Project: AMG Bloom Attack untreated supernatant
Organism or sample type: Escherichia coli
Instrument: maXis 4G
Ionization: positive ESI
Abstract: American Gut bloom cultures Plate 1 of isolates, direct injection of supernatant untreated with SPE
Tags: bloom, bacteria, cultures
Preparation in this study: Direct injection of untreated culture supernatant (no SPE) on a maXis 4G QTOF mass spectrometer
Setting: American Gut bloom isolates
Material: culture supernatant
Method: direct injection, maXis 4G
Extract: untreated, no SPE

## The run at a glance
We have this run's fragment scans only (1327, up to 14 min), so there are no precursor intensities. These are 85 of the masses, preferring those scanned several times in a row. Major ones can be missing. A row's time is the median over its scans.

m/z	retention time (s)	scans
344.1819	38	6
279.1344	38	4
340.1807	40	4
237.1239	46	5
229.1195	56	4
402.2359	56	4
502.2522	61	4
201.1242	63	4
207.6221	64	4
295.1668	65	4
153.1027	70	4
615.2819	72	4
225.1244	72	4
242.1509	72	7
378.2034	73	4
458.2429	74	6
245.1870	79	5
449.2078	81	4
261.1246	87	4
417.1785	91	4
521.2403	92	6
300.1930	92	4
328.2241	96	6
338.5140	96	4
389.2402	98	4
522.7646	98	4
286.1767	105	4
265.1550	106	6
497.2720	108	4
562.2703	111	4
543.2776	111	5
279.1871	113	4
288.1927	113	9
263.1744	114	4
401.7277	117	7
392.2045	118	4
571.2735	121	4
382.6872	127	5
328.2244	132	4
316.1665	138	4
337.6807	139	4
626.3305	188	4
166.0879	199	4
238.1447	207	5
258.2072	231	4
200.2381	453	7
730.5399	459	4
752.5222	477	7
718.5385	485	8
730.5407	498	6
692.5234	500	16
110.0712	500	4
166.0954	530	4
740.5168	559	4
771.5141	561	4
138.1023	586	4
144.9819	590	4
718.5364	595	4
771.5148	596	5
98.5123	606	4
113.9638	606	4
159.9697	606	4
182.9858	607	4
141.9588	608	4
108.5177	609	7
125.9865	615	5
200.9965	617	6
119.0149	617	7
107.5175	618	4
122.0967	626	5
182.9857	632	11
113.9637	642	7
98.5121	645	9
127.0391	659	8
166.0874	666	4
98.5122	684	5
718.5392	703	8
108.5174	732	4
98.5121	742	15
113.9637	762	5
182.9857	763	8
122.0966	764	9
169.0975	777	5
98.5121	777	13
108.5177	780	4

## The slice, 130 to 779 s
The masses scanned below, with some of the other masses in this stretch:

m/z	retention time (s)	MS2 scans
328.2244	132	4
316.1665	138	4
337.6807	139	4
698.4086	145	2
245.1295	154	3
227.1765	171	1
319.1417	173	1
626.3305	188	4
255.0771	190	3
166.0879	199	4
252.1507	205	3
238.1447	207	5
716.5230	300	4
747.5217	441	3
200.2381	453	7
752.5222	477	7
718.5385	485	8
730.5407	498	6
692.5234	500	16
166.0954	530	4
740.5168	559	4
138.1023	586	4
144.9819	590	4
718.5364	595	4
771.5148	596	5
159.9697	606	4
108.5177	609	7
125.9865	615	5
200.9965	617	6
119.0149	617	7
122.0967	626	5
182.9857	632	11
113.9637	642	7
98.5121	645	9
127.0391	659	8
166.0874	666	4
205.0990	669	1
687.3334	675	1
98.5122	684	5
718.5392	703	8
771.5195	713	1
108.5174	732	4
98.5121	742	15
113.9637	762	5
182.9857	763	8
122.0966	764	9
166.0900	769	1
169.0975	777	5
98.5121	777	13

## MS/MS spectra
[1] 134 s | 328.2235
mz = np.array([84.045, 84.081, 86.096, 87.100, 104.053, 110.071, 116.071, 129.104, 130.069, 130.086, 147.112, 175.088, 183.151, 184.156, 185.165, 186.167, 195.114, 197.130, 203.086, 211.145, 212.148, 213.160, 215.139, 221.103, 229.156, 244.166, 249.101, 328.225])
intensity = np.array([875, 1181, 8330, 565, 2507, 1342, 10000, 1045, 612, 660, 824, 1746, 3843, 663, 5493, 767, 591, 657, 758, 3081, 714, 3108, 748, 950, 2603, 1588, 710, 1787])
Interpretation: Ion C16H30N3O4+, likely [M+H]+ of C16H29N3O4; structure open.
Peaks: 84.045 C4H6NO+; 84.081 C5H10N+; 86.096 C5H12N+; 110.071 C5H8N3+; 116.071 C5H10NO2+; 130.086 C6H12NO2+; 147.112 C6H15N2O2+; 185.165 C10H21N2O+; 195.114 C10H15N2O2+; 211.145 C11H19N2O2+; 213.160 C11H21N2O2+; 215.139 C10H19N2O3+; 229.156 C14H19N3+•; 244.166 C11H22N3O3+ loss of C5H8O; 328.225 C16H30N3O4+ (precursor)
Ranked candidates for C16H29N3O4 [M+H]+: Val-Leu-Pro, CC(C)CC(NC(=O)C(N)C(C)C)C(=O)N1CCCC1C(=O)O: 4%; Leu-Val-Pro, CC(C)CC(N)C(=O)NC(C(=O)N1CCCC1C(=O)O)C(C)C: 4%; Val-Ile-Pro, CCC(C)C(NC(=O)C(N)C(C)C)C(=O)N1CCCC1C(=O)O: 3%; Ile-Val-Pro, CCC(C)C(N)C(=O)NC(C(=O)N1CCCC1C(=O)O)C(C)C: 3%; not listed: 86%

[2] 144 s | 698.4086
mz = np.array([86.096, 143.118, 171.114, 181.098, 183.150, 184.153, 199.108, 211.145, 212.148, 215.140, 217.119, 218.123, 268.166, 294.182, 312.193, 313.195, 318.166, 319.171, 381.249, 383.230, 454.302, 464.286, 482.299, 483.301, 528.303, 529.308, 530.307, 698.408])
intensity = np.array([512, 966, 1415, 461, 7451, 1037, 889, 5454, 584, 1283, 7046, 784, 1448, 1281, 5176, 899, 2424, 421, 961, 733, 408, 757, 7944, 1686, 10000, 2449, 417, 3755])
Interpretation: Ion C32H56N7O10+, likely [M+H]+ of C32H55N7O10; structure open. Class: Polypeptides.
Peaks: 86.096 C5H12N+; 143.118 C7H15N2O+; 171.114 C8H15N2O2+; 181.098 C9H13N2O2+; 183.150 C10H19N2O+; 199.108 C9H15N2O3+; 211.145 C11H19N2O2+; 215.140 C10H19N2O3+; 268.166 C13H22N3O3+; 294.182 C15H24N3O3+; 698.408 C32H56N7O10+ (precursor)

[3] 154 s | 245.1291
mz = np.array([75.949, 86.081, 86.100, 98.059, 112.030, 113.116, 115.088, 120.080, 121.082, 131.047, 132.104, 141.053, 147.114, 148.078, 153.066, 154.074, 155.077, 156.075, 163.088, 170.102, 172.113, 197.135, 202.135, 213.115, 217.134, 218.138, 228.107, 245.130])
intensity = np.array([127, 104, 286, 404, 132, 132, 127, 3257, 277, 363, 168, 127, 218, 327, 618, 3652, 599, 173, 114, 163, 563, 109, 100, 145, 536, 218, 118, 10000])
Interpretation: The ion is C14H17N2O2+. Class: Carboxylic acids and derivatives.
Peaks: 98.059 C5H8NO+; 120.080 C8H10N+; 153.066 C7H9N2O2+ loss of C7H8; 154.074 C7H10N2O2+•; 172.113 C12H14N+ loss of C2H3NO2; 217.134 C13H17N2O+ loss of CO; 245.130 C14H17N2O2+ (precursor)

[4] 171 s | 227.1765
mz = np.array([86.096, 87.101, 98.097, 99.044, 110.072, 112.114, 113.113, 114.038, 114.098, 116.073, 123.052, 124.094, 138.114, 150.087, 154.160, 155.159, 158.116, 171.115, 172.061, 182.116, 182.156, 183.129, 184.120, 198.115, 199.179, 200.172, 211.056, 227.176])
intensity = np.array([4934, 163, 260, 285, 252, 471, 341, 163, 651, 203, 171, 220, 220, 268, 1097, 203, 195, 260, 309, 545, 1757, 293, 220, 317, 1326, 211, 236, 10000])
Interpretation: The ion is C12H23N2O2+. Class: Carboxylic acids and derivatives.
Peaks: 86.096 C5H12N+; 99.044 C5H7O2+; 154.160 C10H20N+ loss of C2H3NO2; 227.176 C12H23N2O2+ (precursor)
Ranked candidates: Cyclo(L-leucyl-leucyl), CC(C)CC1NC(=O)C(CC(C)C)NC1=O as [M+H]+: 14%; Leucylleucine, CC(C)CC(N)C(=O)NC(CC(C)C)C(=O)O as [M+H-H2O]+: 11%; Cyclo-(Leu-Ile), CCC(C)C1N=C(O)C(CC(C)C)N=C1O as [M+H]+: 9%; not listed: 66%

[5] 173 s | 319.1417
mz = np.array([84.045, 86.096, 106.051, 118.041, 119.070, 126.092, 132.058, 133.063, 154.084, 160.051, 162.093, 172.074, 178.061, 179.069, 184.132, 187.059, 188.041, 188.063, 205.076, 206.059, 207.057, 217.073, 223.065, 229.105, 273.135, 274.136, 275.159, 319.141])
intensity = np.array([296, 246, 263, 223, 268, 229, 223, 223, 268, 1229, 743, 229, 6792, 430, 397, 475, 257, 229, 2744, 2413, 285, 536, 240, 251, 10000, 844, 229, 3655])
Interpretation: Ion C15H19N4O4+, likely [M+H]+ of C15H18N4O4; structure open. Class: Carboxylic acids and derivatives.
Peaks: 160.051 C8H6N3O+; 178.061 C8H8N3O2+; 205.076 C14H9N2+; 206.059 C14H8NO+; 273.135 C14H17N4O2+ loss of CH2O2; 319.141 C15H19N4O4+ (precursor)

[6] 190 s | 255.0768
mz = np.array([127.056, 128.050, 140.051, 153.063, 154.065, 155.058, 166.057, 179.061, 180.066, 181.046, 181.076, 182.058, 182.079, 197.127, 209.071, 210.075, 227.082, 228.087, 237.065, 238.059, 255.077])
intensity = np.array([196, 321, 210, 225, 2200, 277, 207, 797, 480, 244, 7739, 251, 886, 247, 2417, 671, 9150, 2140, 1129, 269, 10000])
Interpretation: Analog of 11-Hydroxycanthin-6-one (O=c1cccc2c1c1cc[nH]c3ccc(=O)n2c31); mass difference +18.0106, +H2O. Ion formula C14H11N2O3+. Treat the relationship as a lead only.
Peaks: 128.050 C9H6N+; 154.065 C11H8N+; 179.061 C12H7N2+ loss of C2H4O3; 181.076 C12H9N2+ loss of C2H2O3; 209.071 C13H9N2O+ loss of CH2O2; 227.082 C13H11N2O2+ loss of CO; 237.065 C14H9N2O2+ loss of H2O; 255.077 C14H11N2O3+ (precursor)

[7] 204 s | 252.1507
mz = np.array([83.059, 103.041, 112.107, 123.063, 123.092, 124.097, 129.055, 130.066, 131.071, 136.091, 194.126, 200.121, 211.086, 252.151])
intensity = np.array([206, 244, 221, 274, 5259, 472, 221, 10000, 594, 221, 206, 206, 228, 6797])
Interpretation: Ion C16H18N3+, likely [M+H]+ of C16H17N3; structure open. Class: Indoles and derivatives.
Peaks: 123.092 C7H11N2+; 130.066 C9H8N+; 252.151 C16H18N3+ (precursor)

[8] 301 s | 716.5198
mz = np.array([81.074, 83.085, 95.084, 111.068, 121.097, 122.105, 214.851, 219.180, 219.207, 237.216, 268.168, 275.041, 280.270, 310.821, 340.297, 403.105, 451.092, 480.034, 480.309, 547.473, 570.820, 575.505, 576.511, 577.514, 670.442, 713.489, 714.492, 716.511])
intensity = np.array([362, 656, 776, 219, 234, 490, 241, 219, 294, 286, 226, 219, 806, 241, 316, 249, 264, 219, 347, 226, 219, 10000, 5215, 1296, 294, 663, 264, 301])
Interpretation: Ion C39H75NO8P+, likely [M+H]+ of C39H74NO8P; structure open. Class: Glycerophospholipids.
Peaks: 83.085 C6H11+; 575.505 C37H67O4+; 576.511 C33H71NO4P+

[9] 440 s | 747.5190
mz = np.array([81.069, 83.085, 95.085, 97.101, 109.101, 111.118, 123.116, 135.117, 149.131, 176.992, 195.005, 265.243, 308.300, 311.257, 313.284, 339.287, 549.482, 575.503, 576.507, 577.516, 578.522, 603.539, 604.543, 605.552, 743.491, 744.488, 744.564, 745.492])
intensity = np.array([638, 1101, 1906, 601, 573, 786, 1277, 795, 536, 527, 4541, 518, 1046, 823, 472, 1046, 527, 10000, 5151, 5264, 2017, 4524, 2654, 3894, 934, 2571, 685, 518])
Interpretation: Ion C40H76O10P+, likely [M+H]+ of C40H75O10P; structure open. Class: Glycerophospholipids.
Peaks: 81.069 C6H9+; 83.085 C6H11+; 95.085 C7H11+; 97.101 C7H13+; 109.101 C8H13+; 135.117 C10H15+; 195.005 C5H8O6P+; 311.257 C19H35O3+; 575.503 C37H67O4+; 576.507 C37H68O4+•; 577.516 C37H69O4+; 603.539 C39H71O4+; 604.543 C39H72O4+•; 605.552 C39H73O4+

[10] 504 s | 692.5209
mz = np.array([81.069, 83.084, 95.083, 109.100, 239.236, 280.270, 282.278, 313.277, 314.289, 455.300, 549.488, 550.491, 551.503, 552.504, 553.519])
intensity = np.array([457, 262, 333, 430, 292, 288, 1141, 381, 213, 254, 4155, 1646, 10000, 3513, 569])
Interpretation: PE 32:0, C37H74NO8P, [M+H]+; phosphatidylethanolamine by its class-specific fragments.
Peaks: 282.278 C18H36NO+; 549.488 C35H65O4+; 551.503 C35H67O4+; 553.519 C35H69O4+

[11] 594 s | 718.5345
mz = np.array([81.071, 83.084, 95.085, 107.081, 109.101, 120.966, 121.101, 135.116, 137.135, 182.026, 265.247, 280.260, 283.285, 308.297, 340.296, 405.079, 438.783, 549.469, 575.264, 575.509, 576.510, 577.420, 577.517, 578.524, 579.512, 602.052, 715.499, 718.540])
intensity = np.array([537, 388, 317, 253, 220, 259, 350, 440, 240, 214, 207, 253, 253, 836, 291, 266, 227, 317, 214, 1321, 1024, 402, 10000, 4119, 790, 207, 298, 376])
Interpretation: Ion C39H77NO8P+, likely [M+H]+ of C39H76NO8P; structure open. Class: Glycerophospholipids.
Peaks: 81.071 C6H9+; 135.116 C10H15+; 308.297 C20H38NO+; 576.510 C33H71NO4P+; 577.420 C31H62O7P+; 577.517 C37H69O4+; 578.524 C33H73NO4P+; 579.512 C33H72O5P+; 718.540 C39H77NO8P+ (precursor)

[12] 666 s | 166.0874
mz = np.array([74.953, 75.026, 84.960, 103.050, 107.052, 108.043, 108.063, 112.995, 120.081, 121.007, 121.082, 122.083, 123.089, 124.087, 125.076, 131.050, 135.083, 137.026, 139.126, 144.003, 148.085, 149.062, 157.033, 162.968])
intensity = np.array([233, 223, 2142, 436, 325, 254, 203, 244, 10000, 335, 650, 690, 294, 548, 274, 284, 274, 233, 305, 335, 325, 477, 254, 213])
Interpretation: Ion C9H12NO2+, likely [M+H]+ of C9H11NO2; structure open.
Peaks: 120.081 C8H10N+ loss of CH2O2
Ranked candidates: Phenylalanine, NC(Cc1ccccc1)C(=O)O as [M+H]+: 26%; Cinnamic acid, O=C(O)C=Cc1ccccc1 as [M+NH4]+: 14%; not listed: 60%

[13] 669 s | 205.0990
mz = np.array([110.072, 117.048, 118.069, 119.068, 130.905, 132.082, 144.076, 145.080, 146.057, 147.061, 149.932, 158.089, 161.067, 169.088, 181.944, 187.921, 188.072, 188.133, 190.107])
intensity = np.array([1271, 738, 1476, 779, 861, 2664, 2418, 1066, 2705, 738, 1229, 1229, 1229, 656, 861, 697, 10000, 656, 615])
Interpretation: The ion is C11H13N2O2+. A better scan would help confirm this. Some main peaks are unassigned, so the spectrum may be mixed.

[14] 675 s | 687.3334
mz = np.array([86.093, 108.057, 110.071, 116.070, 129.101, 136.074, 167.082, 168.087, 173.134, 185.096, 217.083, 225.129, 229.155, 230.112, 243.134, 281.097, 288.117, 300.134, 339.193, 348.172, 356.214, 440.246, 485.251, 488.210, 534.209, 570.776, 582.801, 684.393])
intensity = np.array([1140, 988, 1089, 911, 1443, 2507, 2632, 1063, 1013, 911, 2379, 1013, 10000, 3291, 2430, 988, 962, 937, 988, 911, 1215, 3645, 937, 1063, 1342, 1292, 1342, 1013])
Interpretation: Ion C35H41F2N10O3+; neutral C35H40F2N10O3, RDBE 20; structure open.
Peaks: 110.071 C5H8N3+; 116.070 C5H10NO2+; 173.134 C10H18FO+; 229.155 C11H21N2O3+; 243.134 C12H15N6+

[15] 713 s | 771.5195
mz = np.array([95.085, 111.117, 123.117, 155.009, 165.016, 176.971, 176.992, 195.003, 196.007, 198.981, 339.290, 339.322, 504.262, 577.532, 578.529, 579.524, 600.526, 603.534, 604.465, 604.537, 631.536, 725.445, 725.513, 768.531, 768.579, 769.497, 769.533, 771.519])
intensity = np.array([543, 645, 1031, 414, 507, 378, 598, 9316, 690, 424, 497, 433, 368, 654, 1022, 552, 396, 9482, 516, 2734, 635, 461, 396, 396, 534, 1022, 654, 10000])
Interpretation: Tentative composition C40H77NaO10P+.
Peaks: 95.085 C7H11+; 111.117 C8H15+; 123.117 C9H15+; 165.016 C6H6NaO4+; 176.992 C3H7NaO5P+; 195.003 C3H9NaO6P+; 339.290 C21H39O3+; 771.519 C40H77NaO10P+ (precursor)

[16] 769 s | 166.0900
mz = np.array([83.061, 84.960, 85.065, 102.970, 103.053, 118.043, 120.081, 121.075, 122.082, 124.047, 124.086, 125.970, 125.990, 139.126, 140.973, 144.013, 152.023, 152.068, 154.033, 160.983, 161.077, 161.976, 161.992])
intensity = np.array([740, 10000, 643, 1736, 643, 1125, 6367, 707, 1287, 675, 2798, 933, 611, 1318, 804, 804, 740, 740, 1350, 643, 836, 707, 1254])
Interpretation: Unassigned.

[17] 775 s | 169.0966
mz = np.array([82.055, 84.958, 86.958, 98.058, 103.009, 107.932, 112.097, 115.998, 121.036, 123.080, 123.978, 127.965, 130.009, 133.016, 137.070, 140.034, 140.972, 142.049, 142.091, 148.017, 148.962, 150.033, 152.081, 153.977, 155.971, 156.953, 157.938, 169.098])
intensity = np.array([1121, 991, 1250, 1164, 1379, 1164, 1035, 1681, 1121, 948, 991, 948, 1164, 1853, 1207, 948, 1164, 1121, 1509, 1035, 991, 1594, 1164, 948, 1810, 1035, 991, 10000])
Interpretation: The ion is C8H13N2O2+. A better scan would help confirm this. Some main peaks are unassigned, so the spectrum may be mixed.

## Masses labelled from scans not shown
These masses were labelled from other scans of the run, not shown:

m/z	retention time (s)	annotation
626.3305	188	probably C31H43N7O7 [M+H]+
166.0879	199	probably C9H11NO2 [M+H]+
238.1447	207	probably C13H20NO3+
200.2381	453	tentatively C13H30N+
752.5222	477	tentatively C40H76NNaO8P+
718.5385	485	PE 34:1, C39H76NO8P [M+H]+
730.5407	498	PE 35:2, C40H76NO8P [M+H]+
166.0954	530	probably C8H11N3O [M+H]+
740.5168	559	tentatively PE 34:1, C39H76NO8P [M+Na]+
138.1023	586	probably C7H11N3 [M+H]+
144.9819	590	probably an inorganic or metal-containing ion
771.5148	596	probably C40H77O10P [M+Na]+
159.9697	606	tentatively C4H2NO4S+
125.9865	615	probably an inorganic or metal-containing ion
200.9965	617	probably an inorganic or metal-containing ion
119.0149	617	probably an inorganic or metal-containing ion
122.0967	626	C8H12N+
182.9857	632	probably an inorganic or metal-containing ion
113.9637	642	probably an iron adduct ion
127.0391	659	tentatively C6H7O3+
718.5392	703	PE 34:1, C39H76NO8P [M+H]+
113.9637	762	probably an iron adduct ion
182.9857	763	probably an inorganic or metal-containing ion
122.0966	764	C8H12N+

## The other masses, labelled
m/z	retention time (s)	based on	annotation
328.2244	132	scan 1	probably C16H29N3O4 [M+H]+
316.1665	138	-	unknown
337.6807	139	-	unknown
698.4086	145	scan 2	probably C32H55N7O10 [M+H]+
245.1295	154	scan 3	C14H17N2O2+
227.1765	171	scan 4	C12H23N2O2+
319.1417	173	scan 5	probably C15H18N4O4 [M+H]+
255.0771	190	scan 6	C14H11N2O3+
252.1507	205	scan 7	probably C16H17N3 [M+H]+
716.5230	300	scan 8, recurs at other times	probably C39H74NO8P [M+H]+ (perhaps background, or a peak's tail)
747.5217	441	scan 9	probably C40H75O10P [M+H]+
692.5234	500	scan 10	PE 32:0, C37H74NO8P [M+H]+
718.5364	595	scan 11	probably C39H76NO8P [M+H]+
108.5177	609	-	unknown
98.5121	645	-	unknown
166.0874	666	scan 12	probably C9H11NO2 [M+H]+
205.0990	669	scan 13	probably C11H13N2O2+ (the spectrum may be mixed)
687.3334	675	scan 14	C35H41F2N10O3+
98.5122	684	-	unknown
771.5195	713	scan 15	tentatively C40H77NaO10P+
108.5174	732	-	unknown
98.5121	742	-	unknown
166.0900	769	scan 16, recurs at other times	unknown (perhaps background, or a peak's tail)
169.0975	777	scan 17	probably C8H13N2O2+ (the spectrum may be mixed)
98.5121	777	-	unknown